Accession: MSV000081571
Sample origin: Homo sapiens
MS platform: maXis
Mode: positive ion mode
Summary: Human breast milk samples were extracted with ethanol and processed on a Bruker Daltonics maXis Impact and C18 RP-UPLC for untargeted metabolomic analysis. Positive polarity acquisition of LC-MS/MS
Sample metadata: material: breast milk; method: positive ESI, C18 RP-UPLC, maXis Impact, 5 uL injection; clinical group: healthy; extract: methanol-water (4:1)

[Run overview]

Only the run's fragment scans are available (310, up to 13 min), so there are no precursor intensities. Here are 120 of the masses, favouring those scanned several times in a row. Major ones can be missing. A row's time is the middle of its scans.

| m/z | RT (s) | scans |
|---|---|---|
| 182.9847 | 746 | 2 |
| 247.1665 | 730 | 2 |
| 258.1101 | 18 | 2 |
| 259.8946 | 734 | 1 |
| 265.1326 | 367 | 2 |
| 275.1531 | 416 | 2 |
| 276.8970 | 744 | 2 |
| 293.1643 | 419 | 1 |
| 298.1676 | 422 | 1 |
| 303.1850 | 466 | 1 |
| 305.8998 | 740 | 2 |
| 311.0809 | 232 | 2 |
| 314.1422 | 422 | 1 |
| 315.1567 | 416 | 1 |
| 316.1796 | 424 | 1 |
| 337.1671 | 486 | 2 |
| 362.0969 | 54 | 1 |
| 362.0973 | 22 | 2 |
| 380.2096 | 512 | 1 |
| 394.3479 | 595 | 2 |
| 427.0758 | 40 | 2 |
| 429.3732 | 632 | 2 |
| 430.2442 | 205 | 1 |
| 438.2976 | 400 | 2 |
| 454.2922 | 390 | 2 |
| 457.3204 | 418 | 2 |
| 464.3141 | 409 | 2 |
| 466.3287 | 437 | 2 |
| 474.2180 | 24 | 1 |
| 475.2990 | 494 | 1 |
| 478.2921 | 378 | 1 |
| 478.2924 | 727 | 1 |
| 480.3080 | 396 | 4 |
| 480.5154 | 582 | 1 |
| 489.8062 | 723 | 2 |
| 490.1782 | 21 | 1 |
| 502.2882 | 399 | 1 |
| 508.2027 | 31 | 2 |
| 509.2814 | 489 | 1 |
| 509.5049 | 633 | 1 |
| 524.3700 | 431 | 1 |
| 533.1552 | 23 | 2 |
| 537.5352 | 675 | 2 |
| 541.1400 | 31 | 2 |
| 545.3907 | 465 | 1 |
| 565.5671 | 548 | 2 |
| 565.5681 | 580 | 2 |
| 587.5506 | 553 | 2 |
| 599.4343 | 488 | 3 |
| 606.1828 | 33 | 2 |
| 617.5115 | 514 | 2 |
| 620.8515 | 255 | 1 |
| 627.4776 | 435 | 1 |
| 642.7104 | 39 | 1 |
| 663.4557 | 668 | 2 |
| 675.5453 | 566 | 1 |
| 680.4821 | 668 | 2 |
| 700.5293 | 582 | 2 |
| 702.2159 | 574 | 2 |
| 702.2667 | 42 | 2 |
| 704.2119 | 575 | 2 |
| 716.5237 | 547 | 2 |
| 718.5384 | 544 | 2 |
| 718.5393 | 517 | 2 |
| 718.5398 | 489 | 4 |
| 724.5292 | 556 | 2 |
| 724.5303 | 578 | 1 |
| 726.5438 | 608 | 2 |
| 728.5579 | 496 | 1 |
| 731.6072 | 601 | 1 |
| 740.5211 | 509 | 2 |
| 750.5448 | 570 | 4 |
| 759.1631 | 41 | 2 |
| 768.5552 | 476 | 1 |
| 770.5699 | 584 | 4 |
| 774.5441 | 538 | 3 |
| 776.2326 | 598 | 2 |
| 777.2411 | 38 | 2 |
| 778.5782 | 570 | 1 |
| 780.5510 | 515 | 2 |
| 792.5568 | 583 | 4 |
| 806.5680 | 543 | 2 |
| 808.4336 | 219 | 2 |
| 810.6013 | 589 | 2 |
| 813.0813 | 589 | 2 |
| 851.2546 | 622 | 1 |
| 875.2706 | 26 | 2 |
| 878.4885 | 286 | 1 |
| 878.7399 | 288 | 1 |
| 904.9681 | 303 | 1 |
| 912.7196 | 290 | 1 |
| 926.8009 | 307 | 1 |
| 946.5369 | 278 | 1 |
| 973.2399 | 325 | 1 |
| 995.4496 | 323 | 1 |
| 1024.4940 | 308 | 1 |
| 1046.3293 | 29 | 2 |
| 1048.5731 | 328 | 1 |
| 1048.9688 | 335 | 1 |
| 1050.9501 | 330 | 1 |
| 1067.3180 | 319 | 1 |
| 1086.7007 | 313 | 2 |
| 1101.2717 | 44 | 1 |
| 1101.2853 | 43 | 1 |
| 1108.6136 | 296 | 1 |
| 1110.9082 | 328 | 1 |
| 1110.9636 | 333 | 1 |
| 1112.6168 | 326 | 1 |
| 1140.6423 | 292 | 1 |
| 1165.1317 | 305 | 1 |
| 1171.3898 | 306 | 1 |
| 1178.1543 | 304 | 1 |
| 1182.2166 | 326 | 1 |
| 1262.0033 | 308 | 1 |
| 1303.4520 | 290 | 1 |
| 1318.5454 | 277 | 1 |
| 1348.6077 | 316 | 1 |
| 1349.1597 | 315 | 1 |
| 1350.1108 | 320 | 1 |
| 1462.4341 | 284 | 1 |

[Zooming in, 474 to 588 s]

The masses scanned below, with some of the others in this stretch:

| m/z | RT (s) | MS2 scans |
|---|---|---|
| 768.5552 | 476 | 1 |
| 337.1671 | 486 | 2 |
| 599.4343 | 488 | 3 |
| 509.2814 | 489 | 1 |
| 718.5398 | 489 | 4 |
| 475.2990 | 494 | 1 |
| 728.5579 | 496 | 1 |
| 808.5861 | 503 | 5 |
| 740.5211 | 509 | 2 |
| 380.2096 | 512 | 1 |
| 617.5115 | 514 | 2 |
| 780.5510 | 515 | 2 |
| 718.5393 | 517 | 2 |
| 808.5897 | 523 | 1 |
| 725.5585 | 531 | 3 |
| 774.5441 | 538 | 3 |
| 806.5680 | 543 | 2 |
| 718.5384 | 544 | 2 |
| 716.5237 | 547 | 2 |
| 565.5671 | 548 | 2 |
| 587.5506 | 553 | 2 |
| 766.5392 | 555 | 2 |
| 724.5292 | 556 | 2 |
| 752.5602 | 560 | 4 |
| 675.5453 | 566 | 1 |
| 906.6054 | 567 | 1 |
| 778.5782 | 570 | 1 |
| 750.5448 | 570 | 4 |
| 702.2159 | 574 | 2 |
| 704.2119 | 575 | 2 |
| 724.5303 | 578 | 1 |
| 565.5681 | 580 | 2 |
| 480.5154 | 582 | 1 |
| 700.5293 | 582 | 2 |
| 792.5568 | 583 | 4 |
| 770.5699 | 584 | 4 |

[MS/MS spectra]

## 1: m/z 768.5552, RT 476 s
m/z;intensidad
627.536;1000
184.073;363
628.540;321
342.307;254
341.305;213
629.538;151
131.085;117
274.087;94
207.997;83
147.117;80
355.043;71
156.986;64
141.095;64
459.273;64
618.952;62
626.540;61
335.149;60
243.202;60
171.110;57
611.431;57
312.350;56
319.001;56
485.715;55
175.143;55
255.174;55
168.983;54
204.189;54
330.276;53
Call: Assigned ions: 627.536 C41H71O4+, 341.305 C21H41O3+, 184.073 C5H15NO4P+, 131.085 C10H11+. Ion formula C43H79NO8P+; adduct and structure open. Likely class: Glycerophospholipids.

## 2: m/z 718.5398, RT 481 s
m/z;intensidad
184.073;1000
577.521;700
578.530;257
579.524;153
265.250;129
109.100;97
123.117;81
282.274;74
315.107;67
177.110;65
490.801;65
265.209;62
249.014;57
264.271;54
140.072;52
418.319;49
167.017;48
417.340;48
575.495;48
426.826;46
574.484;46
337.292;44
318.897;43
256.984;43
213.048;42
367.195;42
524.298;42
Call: Fragments: 577.521 C37H69O4+, 184.073 C5H15NO4P+, 123.117 C9H15+. Ion formula C39H77NO8P+; adduct and structure open. Likely class: Glycerophospholipids.

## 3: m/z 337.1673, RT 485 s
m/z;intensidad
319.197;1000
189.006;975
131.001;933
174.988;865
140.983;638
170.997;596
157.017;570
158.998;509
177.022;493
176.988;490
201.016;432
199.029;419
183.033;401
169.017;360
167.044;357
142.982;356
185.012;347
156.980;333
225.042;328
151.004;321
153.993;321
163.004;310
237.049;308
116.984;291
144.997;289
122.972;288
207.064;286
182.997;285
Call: Likely metal adduct ion. This scan alone may not settle the call.

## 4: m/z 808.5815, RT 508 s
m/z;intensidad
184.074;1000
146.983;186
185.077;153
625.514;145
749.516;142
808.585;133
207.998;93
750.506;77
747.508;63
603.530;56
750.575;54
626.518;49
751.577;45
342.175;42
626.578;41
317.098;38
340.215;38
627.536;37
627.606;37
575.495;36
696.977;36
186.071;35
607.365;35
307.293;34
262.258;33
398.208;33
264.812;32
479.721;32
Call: Peaks explained: 207.998 C3H8NNaO6P+, 146.983 C2H5NaO4P+. Ion formula probably C44H84NNaO8P+. Likely class: Glycerophospholipids.

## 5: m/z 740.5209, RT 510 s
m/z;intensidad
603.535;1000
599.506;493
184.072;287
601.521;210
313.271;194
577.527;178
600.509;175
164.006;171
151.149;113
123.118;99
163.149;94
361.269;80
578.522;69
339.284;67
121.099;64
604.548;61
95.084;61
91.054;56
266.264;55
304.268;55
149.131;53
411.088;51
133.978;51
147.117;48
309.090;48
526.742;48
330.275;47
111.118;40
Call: Peaks explained: 603.535 C39H71O4+, 601.521 C39H69O4+, 151.149 C11H19+, 123.118 C9H15+. Ion formula C41H75NO8P+; adduct and structure open.

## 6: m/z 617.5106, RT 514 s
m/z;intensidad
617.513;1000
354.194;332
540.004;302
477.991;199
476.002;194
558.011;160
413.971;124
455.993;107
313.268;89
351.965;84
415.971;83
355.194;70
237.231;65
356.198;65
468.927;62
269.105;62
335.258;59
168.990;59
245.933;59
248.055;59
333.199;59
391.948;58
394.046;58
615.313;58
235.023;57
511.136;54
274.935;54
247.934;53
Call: Ion formula probably C37H70NaO5+. This scan alone may not settle the call. Much of the strong signal is not assigned to this ion.

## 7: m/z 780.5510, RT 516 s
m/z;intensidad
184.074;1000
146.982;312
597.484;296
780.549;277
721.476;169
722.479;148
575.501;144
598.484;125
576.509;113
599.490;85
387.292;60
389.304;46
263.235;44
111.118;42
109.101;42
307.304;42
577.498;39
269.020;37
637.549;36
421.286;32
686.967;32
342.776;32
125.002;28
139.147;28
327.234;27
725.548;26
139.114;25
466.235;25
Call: Fragment formulas: 721.476 C39H71NaO8P+, 575.501 C35H68NaO4+, 389.304 C25H41O3+, 263.235 C16H32NaO+, 146.982 C2H5NaO4P+, 109.101 C8H13+. Ion formula probably C42H80NNaO8P+. Likely class: Glycerophospholipids.

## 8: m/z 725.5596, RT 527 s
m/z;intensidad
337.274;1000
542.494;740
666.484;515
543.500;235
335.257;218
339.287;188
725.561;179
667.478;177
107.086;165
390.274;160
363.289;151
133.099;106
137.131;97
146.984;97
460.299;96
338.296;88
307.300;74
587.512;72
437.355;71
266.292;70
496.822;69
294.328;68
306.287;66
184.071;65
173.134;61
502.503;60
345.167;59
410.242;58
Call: Tentatively the lipid SM 36:3;O3 (C41H79N2O7P, [M+H-H2O]+).

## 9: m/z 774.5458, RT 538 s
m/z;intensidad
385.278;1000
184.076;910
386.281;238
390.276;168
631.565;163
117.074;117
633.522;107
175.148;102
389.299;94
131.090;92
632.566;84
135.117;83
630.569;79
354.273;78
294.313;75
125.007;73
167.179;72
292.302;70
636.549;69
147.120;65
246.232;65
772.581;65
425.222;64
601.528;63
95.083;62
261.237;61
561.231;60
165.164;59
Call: Ion formula C45H77NO7P+; adduct and structure open. Likely class: Glycerophospholipids. This scan alone may not settle the call.

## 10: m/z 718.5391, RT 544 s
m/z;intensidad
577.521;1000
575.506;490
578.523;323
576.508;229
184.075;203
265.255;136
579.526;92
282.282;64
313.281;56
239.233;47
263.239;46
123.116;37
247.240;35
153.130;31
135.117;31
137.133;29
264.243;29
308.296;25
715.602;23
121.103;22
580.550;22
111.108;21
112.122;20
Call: Ion formula C39H77NO8P+; adduct and structure open. Likely class: Glycerophospholipids. This scan alone may not settle the call.

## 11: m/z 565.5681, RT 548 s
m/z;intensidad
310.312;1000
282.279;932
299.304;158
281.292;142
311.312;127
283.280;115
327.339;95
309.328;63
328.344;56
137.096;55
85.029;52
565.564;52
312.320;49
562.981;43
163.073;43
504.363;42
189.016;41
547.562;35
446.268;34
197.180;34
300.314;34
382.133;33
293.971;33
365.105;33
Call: Ion formula C36H73N2O2+; adduct and structure open. This scan alone may not settle the call.

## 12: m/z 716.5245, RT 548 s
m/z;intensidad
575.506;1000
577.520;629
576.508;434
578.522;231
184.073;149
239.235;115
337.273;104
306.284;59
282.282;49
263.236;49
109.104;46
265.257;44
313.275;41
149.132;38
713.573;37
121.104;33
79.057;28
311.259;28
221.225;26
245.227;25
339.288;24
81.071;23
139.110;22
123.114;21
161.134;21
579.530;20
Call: Ion formula C39H75NO8P+; adduct and structure open. Likely class: Glycerophospholipids. This scan alone may not settle the call.

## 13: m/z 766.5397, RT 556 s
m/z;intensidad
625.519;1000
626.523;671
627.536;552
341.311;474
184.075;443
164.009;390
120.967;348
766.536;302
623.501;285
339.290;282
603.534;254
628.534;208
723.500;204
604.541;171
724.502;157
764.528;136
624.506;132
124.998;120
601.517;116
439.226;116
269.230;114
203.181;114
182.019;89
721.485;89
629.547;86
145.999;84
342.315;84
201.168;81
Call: Peaks explained: 627.536 C41H71O4+, 184.075 C12H10NO+. Ion formula probably C43H77NO8P+.

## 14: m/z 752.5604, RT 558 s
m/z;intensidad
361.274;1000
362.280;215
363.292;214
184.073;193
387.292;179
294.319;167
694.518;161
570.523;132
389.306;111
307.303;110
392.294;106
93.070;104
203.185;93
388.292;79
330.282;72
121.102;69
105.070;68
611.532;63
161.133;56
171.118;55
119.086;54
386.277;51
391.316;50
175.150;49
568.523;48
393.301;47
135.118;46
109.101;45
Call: Peaks explained: 694.518 C40H73NO6P+, 361.274 C23H37O3+, 184.073 C5H15NO4P+. C43H79NO7P+; most likely C43H78NO7P as [M+H]+. No structure assigned. Likely class: Glycerophospholipids.

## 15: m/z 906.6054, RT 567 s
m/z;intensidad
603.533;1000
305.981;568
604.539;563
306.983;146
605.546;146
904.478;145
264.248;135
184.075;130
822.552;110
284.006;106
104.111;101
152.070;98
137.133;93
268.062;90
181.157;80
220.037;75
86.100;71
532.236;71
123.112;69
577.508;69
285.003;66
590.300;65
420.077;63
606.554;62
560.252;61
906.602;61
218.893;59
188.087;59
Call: Ion formula probably C47H89NO13P+. This scan alone may not settle the call.

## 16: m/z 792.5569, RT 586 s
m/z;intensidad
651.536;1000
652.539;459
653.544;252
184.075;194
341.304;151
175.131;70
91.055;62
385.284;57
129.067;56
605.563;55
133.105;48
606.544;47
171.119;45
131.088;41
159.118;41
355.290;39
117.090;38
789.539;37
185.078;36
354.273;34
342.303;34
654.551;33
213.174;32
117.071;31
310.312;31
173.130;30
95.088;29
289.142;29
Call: Ion formula C45H79NO8P+; adduct and structure open. Likely class: Glycerophospholipids. This scan alone may not settle the call.

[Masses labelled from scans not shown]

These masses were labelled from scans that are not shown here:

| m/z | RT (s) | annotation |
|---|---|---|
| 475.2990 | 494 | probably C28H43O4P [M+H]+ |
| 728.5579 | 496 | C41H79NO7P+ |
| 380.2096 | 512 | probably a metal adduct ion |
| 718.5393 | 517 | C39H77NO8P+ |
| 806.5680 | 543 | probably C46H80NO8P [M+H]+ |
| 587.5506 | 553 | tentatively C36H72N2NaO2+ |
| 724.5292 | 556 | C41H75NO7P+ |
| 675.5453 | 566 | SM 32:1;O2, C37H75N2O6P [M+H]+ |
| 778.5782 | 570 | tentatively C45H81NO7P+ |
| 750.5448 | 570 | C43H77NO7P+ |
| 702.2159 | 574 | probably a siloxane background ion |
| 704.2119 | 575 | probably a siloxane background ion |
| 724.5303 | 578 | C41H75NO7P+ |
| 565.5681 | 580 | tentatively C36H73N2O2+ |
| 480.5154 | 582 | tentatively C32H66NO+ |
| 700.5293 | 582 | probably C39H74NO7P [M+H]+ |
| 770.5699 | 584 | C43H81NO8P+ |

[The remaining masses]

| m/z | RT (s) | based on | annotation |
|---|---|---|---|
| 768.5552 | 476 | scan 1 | C43H79NO8P+ |
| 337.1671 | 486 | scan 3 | probably a metal adduct ion |
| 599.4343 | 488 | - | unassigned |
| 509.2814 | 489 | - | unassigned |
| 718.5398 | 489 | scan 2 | C39H77NO8P+ |
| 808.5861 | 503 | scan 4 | tentatively C44H84NNaO8P+ |
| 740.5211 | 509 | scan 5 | probably C41H75NO8P+ |
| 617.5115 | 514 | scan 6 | tentatively C37H70NaO5+ (the spectrum may be mixed) |
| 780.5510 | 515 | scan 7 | tentatively C42H80NNaO8P+ |
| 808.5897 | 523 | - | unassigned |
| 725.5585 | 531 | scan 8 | tentatively SM 36:3;O3, C41H79N2O7P [M+H-H2O]+ |
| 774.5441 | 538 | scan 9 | probably C45H77NO7P+ |
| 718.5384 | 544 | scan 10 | probably C39H77NO8P+ |
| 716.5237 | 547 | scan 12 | probably C39H75NO8P+ |
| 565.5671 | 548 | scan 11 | probably C36H73N2O2+ |
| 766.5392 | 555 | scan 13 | tentatively C43H77NO8P+ |
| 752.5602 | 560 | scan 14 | probably C43H78NO7P [M+H]+ |
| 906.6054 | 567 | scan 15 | tentatively C47H89NO13P+ |
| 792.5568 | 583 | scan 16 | probably C45H79NO8P+ |